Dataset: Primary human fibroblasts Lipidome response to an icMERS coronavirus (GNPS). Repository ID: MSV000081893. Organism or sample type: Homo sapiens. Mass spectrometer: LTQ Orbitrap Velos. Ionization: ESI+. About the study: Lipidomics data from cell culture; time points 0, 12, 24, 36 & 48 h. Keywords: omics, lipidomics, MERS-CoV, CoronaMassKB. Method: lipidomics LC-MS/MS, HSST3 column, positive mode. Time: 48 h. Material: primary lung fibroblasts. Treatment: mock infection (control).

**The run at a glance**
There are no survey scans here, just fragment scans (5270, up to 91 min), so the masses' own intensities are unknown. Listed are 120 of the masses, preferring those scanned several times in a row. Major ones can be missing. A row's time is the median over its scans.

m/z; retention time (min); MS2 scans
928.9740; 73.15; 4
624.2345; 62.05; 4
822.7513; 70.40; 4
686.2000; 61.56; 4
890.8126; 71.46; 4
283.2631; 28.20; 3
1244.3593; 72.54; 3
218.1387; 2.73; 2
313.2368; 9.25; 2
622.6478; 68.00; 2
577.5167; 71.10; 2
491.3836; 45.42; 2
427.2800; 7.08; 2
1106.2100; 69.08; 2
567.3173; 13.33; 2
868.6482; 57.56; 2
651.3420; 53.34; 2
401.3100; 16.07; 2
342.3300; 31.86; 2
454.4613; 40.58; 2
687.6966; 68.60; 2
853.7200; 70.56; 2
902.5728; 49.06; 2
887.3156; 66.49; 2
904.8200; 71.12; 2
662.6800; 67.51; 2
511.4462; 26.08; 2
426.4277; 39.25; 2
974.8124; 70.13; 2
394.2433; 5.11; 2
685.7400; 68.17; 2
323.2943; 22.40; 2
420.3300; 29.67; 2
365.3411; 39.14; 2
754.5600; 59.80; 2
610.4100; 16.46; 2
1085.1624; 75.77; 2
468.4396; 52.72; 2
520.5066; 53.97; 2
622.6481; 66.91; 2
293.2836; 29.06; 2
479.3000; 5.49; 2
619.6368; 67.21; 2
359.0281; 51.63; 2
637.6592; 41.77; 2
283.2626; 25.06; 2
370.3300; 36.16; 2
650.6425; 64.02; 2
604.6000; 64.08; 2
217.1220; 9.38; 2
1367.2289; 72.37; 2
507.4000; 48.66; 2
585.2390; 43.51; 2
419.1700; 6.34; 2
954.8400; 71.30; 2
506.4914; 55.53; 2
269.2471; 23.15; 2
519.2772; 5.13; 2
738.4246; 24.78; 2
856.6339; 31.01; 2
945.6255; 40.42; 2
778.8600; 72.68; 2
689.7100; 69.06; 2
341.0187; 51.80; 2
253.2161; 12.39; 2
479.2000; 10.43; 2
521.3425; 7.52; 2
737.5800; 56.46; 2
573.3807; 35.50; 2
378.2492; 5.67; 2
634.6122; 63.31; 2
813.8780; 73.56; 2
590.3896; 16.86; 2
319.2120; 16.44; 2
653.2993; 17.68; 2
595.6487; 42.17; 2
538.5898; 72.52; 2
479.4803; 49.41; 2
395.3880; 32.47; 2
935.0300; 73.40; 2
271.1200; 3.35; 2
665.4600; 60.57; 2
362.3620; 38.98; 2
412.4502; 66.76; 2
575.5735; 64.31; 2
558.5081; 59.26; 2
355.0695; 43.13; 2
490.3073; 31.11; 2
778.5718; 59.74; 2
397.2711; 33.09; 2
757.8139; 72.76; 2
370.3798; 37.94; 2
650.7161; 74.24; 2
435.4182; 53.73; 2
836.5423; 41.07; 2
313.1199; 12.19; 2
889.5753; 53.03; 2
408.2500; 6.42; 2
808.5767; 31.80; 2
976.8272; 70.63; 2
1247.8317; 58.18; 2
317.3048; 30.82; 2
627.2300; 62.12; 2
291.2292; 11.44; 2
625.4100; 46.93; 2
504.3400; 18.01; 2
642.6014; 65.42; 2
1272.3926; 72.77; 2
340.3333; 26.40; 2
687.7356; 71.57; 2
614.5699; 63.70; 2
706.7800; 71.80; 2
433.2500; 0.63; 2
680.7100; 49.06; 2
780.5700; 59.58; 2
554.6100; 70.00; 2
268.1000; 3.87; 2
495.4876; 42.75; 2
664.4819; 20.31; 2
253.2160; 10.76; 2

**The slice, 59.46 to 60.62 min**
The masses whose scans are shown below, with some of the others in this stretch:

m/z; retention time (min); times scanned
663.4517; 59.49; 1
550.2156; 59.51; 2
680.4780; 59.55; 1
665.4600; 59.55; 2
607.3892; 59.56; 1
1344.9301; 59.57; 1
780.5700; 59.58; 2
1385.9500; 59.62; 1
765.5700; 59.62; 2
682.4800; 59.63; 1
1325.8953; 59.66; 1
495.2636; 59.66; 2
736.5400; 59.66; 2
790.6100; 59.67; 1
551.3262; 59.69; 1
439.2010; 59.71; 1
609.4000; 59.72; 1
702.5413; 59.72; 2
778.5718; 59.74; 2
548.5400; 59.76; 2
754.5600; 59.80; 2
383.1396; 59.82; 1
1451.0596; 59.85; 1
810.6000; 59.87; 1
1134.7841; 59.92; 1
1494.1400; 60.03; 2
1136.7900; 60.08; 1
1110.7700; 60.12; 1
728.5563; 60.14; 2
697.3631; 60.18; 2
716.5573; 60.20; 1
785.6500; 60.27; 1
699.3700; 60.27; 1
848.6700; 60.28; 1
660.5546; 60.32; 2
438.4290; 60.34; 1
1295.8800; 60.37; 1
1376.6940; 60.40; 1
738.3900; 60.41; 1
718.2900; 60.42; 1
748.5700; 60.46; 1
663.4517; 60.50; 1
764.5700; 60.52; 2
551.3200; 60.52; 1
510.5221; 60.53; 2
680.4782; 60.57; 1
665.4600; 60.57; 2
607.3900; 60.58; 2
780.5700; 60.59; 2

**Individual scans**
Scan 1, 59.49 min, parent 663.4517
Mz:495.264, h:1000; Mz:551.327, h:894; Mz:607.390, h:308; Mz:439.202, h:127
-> [M+H]+ of C42H63O4P; probably Tris(2,4-di-tert-butylphenyl)phosphate, CC(C)(C)c1ccc(OP(=O)(Oc2ccc(C(C)(C)C)cc2C(C)(C)C)Oc2ccc(C(C)(C)C)cc2C(C)(C)C)c(C(C)(C)C)c1 or a near isomer. Estimated probability 0.75. Class: Organic phosphoric acids and derivatives.
Peak assignments:
607.390 C38H56O4P+ (loss of C4H8)
551.327 C34H48O4P+
495.264 C30H40O4P+
439.202 C26H32O4P+
Structure candidates for C42H63O4P [M+H]+, most likely first:
Tris(2,4-di-tert-butylphenyl)phosphate, CC(C)(C)c1ccc(OP(=O)(Oc2ccc(C(C)(C)C)cc2C(C)(C)C)Oc2ccc(C(C)(C)C)cc2C(C)(C)C)c(C(C)(C)C)c1: 40%
tris(3,5-ditert-butylphenyl) phosphate, CC(C)(C)c1cc(OP(=O)(Oc2cc(C(C)(C)C)cc(C(C)(C)C)c2)Oc2cc(C(C)(C)C)cc(C(C)(C)C)c2)cc(C(C)(C)C)c1: 4%
something else: 56%

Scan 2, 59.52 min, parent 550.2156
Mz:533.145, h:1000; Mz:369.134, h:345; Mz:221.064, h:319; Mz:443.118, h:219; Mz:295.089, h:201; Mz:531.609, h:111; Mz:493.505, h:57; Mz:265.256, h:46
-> Reads as siloxane background ion. This scan alone may not settle the call. Estimated probability 0.93.

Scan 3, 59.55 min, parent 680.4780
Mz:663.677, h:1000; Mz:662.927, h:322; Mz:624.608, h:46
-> Best ion formula, uncertain: C42H67NO4P+. Another ion of the same compound would help confirm this. Much of the strong signal is not assigned to this ion.

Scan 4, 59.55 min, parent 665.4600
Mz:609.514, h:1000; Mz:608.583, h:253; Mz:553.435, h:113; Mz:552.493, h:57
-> Best ion formula, uncertain: C42H64O4P+. What was isolated is the M+2 isotope of that ion.

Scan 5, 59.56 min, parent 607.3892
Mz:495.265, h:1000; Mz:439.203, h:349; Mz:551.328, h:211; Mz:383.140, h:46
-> C38H56O4P+; most likely C38H55O4P as [M+H]+. No structure assigned. Estimated probability 0.88. Class: Organic phosphoric acids and derivatives.
Peak assignments:
551.328 C34H48O4P+ (loss of C4H8)
495.265 C30H40O4P+
439.203 C26H32O4P+
383.140 C22H24O4P+
Structure candidates for C38H55O4P [M+H]+, most likely first:
CC(C)(C)c1ccc(OP(=O)(Oc2ccc(C(C)(C)C)cc2C(C)(C)C)Oc2ccc(C(C)(C)C)cc2C(C)(C)C)cc1 (in silico): 16%
(2-tert-butylphenyl) bis(2,4-ditert-butylphenyl) phosphate, CC(C)(C)c1ccc(OP(=O)(Oc2ccccc2C(C)(C)C)Oc2ccc(C(C)(C)C)cc2C(C)(C)C)c(C(C)(C)C)c1: 4%
something else: 80%

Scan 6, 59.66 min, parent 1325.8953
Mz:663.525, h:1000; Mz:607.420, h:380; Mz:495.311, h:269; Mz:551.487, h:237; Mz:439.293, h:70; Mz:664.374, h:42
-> Ion formula C84H127O8P2+; adduct and structure open. Another ion of the same compound would help confirm this. Much of the strong signal is not assigned to this ion.

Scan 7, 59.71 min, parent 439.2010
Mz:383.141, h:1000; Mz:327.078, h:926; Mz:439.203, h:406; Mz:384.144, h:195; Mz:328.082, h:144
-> C26H32O4P+; most likely C26H31O4P as [M+H]+. No structure assigned. Estimated probability 0.78.
Peak assignments:
439.203 C26H32O4P+ precursor
383.141 C22H24O4P+ (loss of C4H8)
327.078 C18H16O4P+

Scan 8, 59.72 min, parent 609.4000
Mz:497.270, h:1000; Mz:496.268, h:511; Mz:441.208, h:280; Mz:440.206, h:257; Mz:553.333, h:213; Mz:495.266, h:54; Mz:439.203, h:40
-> Best ion formula, uncertain: C38H56O4P+. What was isolated is the M+2 isotope of that ion.

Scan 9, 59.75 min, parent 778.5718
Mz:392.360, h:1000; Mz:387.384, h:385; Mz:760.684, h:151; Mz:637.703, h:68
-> Ion formula C45H81NO7P+; adduct and structure open. This scan alone may not settle the call.

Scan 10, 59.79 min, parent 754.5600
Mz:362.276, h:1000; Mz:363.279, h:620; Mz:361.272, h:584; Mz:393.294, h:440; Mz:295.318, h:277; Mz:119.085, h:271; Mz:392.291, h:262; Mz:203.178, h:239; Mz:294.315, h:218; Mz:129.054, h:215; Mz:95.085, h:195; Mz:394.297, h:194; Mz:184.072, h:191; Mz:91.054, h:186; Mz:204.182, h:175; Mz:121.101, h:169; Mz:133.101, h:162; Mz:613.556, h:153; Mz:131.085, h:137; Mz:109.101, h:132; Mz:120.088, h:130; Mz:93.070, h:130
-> By mass alone: 133.101 C10H13+, 131.085 C10H11+, 121.101 C9H13+, 119.085 C9H11+, 109.101 C8H13+, 95.085 C7H11+, 93.070 C7H9+, 91.054 C7H7+.

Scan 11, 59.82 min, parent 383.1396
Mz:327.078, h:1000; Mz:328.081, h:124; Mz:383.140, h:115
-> [M+H]+ of C22H23O4P; a weak lead is (2-tert-butylphenyl) diphenyl phosphate, CC(C)(C)c1ccccc1OP(=O)(Oc1ccccc1)Oc1ccccc1 or something close to it. Estimated probability 0.51.
Peak assignments:
383.140 C22H24O4P+ precursor
327.078 C18H16O4P+ (loss of C4H8)
Structure candidates for C22H23O4P [M+H]+, most likely first:
(2-tert-butylphenyl) diphenyl phosphate, CC(C)(C)c1ccccc1OP(=O)(Oc1ccccc1)Oc1ccccc1: 21%
(4-tert-butylphenyl) diphenyl phosphate, CC(C)(C)c1ccc(OP(=O)(Oc2ccccc2)Oc2ccccc2)cc1: 21%
something else: 58%

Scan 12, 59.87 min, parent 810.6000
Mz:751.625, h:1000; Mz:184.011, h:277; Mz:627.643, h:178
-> Best ion formula, uncertain: C46H85NO8P+. Much of the strong signal is not assigned to this ion.

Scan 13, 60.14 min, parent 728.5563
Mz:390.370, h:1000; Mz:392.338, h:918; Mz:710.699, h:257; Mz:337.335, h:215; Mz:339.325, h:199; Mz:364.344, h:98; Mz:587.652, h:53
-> C41H79NO7P+; most likely C41H78NO7P as [M+H]+. No structure assigned. Estimated probability 0.93. Class: Glycerophospholipids. This scan alone may not settle the call.
Peak assignments:
390.370 C26H48NO+
339.325 C22H43O2+

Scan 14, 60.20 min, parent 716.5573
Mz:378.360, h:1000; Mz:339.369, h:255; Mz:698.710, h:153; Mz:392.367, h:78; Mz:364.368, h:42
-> Ion formula C40H79NO7P+; adduct and structure open. This scan alone may not settle the call. Much of the strong signal is not assigned to this ion.

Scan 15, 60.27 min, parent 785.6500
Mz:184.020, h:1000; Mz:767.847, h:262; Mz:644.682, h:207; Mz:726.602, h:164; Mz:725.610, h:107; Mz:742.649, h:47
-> Best ion formula, uncertain: C45H90N2O6P+. This scan alone may not settle the call.

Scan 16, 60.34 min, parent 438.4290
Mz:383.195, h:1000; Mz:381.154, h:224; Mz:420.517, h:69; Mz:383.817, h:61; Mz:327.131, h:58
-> Best ion formula, uncertain: C28H56NO2+. This scan alone may not settle the call. Much of the strong signal is not assigned to this ion.

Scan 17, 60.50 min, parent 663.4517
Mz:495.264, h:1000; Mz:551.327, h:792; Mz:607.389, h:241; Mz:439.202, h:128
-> [M+H]+ of C42H63O4P; probably Tris(2,4-di-tert-butylphenyl)phosphate, CC(C)(C)c1ccc(OP(=O)(Oc2ccc(C(C)(C)C)cc2C(C)(C)C)Oc2ccc(C(C)(C)C)cc2C(C)(C)C)c(C(C)(C)C)c1 or a near isomer. Estimated probability 0.75. Class: Organic phosphoric acids and derivatives.
Peak assignments:
607.389 C38H56O4P+ (loss of C4H8)
551.327 C34H48O4P+
495.264 C30H40O4P+
439.202 C26H32O4P+
Structure candidates for C42H63O4P [M+H]+, most likely first:
Tris(2,4-di-tert-butylphenyl)phosphate, CC(C)(C)c1ccc(OP(=O)(Oc2ccc(C(C)(C)C)cc2C(C)(C)C)Oc2ccc(C(C)(C)C)cc2C(C)(C)C)c(C(C)(C)C)c1: 40%
tris(3,5-ditert-butylphenyl) phosphate, CC(C)(C)c1cc(OP(=O)(Oc2cc(C(C)(C)C)cc(C(C)(C)C)c2)Oc2cc(C(C)(C)C)cc(C(C)(C)C)c2)cc(C(C)(C)C)c1: 4%
something else: 56%

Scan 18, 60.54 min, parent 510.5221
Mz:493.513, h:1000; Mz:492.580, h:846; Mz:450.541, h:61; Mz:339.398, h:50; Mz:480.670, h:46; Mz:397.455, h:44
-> Best ion formula, uncertain: C33H68NO2+. This scan alone may not settle the call.

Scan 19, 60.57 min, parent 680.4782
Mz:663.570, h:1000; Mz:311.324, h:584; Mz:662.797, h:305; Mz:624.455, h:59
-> Best ion formula, uncertain: C42H67NO4P+. Another ion of the same compound would help confirm this. Much of the strong signal is not assigned to this ion.

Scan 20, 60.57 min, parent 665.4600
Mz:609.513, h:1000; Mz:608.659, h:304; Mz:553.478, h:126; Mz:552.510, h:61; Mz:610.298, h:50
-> Best ion formula, uncertain: C42H64O4P+. What was isolated is the M+2 isotope of that ion.

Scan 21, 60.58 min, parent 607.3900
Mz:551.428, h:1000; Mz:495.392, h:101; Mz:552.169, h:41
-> Best ion formula, uncertain: C38H56O4P+. This scan alone may not settle the call. Much of the strong signal is not assigned to this ion.

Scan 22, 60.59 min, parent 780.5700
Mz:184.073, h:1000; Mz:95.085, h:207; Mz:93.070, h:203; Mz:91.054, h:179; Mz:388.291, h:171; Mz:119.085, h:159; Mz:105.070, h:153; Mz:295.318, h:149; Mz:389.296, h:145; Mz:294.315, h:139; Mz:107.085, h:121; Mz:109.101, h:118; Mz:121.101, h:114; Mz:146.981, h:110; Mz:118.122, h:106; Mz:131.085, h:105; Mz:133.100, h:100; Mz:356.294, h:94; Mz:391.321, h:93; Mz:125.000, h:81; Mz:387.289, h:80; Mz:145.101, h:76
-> By mass alone: 145.101 C11H13+, 133.100 C10H13+, 131.085 C10H11+, 121.101 C9H13+, 119.085 C9H11+, 118.122 C6H16NO+, 109.101 C8H13+, 107.085 C8H11+, 105.070 C8H9+, 95.085 C7H11+, 93.070 C7H9+, 91.054 C7H7+.

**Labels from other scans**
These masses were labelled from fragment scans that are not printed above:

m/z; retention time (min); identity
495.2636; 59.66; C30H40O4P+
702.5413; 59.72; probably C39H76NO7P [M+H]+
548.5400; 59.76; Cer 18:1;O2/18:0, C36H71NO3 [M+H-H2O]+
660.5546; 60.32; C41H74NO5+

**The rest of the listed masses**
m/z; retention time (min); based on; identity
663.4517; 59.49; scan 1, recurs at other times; likely Tris(2,4-di-tert-butylphenyl)phosphate or an isomer, C42H63O4P [M+H]+, usually a lab contaminant (perhaps background, or a peak's tail)
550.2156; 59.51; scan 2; probably a siloxane background ion
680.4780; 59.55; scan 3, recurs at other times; tentatively C42H67NO4P+ (the spectrum may be mixed) (perhaps background, or a peak's tail)
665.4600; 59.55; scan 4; perhaps an isotope peak of C42H64O4P+
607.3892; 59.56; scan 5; probably C38H55O4P [M+H]+
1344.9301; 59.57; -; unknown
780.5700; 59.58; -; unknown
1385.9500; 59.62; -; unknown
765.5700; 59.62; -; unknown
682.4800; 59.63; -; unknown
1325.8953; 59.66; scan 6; probably C84H127O8P2+ (the spectrum may be mixed)
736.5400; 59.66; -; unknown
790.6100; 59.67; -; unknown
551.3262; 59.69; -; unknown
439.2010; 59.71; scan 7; probably C26H31O4P [M+H]+
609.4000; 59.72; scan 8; perhaps an isotope peak of C38H56O4P+
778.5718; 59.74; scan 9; probably C45H81NO7P+
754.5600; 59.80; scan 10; unknown
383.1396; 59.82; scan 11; tentatively (2-tert-butylphenyl) diphenyl phosphate or an isomer, C22H23O4P [M+H]+, usually a lab contaminant
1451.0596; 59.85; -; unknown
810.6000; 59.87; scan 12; tentatively C46H85NO8P+ (the spectrum may be mixed)
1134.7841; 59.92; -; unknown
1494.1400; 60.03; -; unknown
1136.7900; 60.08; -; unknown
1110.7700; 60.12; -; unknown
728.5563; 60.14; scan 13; probably C41H78NO7P [M+H]+
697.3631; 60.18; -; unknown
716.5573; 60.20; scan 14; probably C40H79NO7P+ (the spectrum may be mixed)
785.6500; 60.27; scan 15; tentatively C45H90N2O6P+
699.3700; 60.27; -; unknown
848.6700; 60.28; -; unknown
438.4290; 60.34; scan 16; tentatively C28H56NO2+ (the spectrum may be mixed)
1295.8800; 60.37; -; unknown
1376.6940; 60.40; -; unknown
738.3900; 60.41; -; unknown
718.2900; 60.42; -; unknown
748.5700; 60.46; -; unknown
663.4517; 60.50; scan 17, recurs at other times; likely Tris(2,4-di-tert-butylphenyl)phosphate or an isomer, C42H63O4P [M+H]+, usually a lab contaminant (perhaps background, or a peak's tail)
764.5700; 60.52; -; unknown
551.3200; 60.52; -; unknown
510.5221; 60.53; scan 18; tentatively C33H68NO2+
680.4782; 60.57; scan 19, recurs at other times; tentatively C42H67NO4P+ (the spectrum may be mixed) (perhaps background, or a peak's tail)
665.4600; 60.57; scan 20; perhaps an isotope peak of C42H64O4P+
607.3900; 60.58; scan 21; tentatively C38H56O4P+ (the spectrum may be mixed)
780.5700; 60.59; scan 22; unknown